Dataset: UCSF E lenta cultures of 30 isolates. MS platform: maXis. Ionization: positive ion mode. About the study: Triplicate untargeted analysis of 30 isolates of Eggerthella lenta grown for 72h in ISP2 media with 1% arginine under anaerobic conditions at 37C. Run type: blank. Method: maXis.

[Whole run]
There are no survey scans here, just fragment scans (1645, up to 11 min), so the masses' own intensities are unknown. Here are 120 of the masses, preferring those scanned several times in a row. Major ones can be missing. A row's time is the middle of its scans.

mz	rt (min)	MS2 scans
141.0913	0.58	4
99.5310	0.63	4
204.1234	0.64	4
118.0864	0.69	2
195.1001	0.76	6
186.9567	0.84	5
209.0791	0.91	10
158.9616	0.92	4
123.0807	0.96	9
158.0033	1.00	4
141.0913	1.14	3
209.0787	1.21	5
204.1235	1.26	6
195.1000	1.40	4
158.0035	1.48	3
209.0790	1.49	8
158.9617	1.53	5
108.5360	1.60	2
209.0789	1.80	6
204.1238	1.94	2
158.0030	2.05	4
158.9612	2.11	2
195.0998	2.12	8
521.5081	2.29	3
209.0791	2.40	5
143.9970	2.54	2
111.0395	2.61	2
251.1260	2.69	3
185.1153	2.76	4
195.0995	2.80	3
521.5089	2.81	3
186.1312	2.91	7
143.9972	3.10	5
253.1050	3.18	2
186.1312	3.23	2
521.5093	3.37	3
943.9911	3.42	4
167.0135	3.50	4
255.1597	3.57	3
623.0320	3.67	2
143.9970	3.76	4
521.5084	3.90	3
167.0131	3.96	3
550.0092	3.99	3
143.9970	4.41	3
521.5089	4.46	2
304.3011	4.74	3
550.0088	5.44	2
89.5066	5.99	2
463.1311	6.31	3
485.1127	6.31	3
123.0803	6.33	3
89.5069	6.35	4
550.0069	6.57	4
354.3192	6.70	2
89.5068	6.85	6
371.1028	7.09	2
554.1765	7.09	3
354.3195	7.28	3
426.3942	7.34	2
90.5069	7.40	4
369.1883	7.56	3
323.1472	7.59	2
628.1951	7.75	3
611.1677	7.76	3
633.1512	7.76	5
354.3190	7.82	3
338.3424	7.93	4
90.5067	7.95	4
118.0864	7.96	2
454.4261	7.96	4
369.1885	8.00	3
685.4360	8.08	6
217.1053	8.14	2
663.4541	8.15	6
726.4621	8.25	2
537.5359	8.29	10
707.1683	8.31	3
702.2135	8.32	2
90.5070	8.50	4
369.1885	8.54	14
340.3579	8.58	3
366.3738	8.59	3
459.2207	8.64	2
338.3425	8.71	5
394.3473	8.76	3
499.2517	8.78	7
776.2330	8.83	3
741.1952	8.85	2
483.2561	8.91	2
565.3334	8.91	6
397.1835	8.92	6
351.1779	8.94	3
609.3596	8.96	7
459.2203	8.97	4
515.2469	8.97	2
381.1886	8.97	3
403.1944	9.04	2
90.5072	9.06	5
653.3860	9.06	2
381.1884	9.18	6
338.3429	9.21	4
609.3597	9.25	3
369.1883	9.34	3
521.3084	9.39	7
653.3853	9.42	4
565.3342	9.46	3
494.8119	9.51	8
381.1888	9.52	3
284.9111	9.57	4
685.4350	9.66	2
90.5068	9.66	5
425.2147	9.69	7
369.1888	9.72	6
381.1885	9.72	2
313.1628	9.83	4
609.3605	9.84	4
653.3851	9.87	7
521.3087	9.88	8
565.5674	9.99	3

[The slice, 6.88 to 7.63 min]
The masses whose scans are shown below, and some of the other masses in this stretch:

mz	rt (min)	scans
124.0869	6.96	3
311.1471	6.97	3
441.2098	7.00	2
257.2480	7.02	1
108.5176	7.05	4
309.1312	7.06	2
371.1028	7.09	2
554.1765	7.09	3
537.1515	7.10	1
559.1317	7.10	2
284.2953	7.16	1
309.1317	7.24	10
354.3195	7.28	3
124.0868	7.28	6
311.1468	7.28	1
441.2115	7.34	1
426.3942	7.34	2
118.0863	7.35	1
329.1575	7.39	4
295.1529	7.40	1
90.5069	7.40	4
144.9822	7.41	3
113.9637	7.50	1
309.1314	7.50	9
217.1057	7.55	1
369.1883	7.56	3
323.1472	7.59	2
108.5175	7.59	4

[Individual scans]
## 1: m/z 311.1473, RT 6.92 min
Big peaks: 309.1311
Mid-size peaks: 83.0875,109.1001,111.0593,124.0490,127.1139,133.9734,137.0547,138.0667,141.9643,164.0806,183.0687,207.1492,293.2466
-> No annotation.

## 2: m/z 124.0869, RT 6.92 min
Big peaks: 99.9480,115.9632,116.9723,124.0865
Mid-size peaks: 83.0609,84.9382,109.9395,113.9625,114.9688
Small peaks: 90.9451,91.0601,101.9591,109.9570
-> The ion is C6H10N3+. This scan alone may not settle the call.

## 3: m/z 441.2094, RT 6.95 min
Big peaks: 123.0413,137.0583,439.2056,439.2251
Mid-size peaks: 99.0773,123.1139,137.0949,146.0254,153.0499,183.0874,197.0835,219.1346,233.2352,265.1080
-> Not annotated.

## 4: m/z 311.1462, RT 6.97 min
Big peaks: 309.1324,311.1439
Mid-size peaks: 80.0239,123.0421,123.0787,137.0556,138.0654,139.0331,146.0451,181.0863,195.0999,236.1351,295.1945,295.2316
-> Fragments with one fitting formula: 80.0239 C3H2N3+.

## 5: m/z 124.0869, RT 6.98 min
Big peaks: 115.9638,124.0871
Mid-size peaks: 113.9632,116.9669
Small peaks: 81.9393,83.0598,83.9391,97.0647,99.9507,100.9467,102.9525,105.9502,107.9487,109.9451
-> The ion is C6H10N3+. This scan alone may not settle the call.

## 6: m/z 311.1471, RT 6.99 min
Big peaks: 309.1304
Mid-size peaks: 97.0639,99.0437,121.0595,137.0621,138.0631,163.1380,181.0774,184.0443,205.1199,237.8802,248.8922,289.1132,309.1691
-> Tentative composition C14H24NaO6+. This scan alone may not settle the call. Some main peaks are unassigned, so the spectrum may be mixed.

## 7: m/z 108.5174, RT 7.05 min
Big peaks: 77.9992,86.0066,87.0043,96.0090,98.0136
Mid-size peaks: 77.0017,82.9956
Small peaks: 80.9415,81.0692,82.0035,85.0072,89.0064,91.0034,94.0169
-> No annotation.

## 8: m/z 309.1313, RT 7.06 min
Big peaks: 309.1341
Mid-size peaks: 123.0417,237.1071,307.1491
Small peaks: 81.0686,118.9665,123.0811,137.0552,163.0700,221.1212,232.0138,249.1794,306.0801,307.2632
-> Fragments with one fitting formula: 123.0811 C8H11O+.

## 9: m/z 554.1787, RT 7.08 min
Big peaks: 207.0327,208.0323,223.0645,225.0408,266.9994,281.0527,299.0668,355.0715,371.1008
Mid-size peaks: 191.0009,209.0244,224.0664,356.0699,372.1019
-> No confident match or formula.

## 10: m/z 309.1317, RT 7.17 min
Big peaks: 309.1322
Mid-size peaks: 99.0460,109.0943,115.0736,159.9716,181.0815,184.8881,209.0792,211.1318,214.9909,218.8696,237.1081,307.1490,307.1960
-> No annotation.

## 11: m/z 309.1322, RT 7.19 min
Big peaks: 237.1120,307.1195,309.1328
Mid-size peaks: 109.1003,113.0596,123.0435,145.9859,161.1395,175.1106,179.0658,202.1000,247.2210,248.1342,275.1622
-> Fragments with one fitting formula: 161.1395 C6H17N4O+.

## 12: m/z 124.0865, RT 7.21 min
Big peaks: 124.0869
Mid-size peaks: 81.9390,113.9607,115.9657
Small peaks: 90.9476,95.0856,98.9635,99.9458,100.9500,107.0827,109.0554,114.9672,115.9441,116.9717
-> Tentative composition C6H10N3+. This scan alone may not settle the call.

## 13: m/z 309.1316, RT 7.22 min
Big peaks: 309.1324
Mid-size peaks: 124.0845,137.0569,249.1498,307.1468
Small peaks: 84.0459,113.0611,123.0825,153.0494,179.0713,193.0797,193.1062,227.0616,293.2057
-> No annotation.

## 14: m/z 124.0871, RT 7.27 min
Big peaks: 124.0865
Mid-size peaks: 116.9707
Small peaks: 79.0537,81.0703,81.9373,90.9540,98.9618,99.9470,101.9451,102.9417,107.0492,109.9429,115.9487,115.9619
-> Tentative composition C6H10N3+. This scan alone may not settle the call.

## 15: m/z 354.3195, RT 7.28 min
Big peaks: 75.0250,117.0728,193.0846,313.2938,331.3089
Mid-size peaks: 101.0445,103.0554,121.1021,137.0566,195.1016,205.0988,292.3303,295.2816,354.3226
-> Fragments with one fitting formula: 121.1021 C9H13+, 103.0554 C8H7+.

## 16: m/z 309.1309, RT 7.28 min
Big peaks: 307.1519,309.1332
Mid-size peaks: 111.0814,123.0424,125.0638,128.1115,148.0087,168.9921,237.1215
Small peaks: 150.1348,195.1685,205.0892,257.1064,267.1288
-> Fragments with one fitting formula: 111.0814 C7H11O+.

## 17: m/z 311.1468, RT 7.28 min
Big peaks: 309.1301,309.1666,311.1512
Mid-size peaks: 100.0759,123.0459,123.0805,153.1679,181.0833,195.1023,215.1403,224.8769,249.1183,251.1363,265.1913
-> No annotation.

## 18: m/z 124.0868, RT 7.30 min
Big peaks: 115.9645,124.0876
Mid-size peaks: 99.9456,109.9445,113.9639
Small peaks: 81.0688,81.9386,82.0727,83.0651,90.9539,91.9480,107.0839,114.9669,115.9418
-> Tentative composition C6H10N3+. This scan alone may not settle the call.

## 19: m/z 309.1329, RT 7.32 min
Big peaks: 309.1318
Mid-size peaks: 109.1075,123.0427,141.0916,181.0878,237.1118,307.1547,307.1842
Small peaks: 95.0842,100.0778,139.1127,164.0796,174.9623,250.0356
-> Tentative composition C16H21O6+. The call may need more than this one scan.

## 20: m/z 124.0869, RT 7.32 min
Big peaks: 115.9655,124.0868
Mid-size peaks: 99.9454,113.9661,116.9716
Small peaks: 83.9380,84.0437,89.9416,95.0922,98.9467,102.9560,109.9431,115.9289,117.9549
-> Tentative composition C6H10N3+. This scan alone may not settle the call.

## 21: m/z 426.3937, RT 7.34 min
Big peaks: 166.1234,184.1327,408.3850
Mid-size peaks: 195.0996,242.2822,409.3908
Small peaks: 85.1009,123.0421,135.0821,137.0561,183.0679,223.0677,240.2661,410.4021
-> Tentative composition C26H52NO3+. Estimated probability 0.59.
Peaks:
- 408.3850 C26H50NO2+ (H2O lost)
- 184.1327 C10H18NO2+
- 166.1234 C10H16NO+
- 85.1009 C6H13+

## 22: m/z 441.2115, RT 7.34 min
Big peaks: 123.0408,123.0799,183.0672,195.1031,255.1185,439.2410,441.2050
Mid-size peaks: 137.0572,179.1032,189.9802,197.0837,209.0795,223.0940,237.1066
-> No annotation.

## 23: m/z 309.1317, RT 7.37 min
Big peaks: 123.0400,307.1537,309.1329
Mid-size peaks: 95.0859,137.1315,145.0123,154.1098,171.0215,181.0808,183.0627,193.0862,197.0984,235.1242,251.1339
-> Fragments with one fitting formula: 95.0859 C7H11+.

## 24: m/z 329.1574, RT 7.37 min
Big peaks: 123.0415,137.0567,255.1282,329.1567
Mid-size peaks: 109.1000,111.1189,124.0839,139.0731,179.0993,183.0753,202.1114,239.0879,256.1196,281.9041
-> No confident match or formula.

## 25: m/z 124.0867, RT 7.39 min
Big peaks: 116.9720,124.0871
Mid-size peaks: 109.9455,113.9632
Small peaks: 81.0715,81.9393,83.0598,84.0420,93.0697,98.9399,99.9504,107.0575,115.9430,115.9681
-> The ion is C6H10N3+. This scan alone may not settle the call.

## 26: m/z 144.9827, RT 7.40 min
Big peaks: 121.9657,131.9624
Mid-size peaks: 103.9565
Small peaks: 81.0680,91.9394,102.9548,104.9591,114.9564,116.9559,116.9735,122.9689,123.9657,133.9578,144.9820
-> Reads as inorganic or metal-containing ion. Estimated probability 0.80.

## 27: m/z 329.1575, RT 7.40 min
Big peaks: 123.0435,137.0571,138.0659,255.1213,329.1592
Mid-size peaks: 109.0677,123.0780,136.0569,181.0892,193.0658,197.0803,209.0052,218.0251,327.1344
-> Tentative composition C14H26NaO7+. This ion alone may not settle the call.

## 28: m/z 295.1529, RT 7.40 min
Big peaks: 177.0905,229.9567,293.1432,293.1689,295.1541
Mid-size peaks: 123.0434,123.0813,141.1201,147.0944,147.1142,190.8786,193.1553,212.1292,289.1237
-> Fragments with one fitting formula: 123.0813 C8H11O+.

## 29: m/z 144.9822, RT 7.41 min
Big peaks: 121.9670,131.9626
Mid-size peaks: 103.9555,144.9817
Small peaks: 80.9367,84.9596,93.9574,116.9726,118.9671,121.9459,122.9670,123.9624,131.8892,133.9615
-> Reads as inorganic or metal-containing ion. Estimated probability 0.80.

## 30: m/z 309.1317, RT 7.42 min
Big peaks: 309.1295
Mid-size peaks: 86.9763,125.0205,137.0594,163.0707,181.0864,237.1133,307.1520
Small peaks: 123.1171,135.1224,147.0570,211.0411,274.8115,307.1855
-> Tentative composition C11H21N2O8+. The call may need more than this one scan.

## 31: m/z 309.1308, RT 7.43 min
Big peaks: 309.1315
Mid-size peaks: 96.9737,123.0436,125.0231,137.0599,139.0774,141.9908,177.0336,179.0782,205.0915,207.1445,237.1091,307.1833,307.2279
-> Unassigned.

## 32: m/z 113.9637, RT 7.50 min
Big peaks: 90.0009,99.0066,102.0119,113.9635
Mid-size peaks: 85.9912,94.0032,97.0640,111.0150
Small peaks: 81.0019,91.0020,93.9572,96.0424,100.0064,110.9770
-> Losses from the precursor: HF to 93.9572.

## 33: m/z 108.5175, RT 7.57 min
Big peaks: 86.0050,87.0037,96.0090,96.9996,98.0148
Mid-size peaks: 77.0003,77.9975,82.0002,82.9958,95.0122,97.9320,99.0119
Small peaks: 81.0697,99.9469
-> Not annotated.

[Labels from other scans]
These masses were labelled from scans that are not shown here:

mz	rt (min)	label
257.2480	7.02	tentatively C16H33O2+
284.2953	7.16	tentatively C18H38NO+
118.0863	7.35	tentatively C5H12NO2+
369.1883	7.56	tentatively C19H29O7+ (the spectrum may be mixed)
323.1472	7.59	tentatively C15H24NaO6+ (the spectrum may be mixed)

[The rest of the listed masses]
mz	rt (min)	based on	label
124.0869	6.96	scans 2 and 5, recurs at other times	probably C6H10N3+ (perhaps background, or a peak's tail)
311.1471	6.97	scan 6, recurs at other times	tentatively C14H24NaO6+ (the spectrum may be mixed) (perhaps background, or a peak's tail)
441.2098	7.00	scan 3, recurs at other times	unknown (perhaps background, or a peak's tail)
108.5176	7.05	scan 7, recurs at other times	unknown (perhaps background, or a peak's tail)
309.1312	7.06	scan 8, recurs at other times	unknown (perhaps background, or a peak's tail)
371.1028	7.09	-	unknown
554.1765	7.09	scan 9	unknown
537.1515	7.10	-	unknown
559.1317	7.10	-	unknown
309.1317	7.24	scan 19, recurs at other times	tentatively C16H21O6+ (perhaps background, or a peak's tail)
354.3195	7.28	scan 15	unknown
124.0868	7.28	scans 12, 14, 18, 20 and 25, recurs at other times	tentatively C6H10N3+ (perhaps background, or a peak's tail)
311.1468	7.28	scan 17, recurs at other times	unknown (perhaps background, or a peak's tail)
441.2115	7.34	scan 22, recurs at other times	unknown (perhaps background, or a peak's tail)
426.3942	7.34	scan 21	tentatively C26H52NO3+
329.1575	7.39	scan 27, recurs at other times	tentatively C14H26NaO7+ (perhaps background, or a peak's tail)
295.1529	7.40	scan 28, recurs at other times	unknown (perhaps background, or a peak's tail)
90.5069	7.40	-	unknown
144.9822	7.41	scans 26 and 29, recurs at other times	probably an inorganic or metal-containing ion (perhaps background, or a peak's tail)
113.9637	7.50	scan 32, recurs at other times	unknown (perhaps background, or a peak's tail)
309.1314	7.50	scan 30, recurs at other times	tentatively C11H21N2O8+ (perhaps background, or a peak's tail)
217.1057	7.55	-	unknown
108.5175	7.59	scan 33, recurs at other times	unknown (perhaps background, or a peak's tail)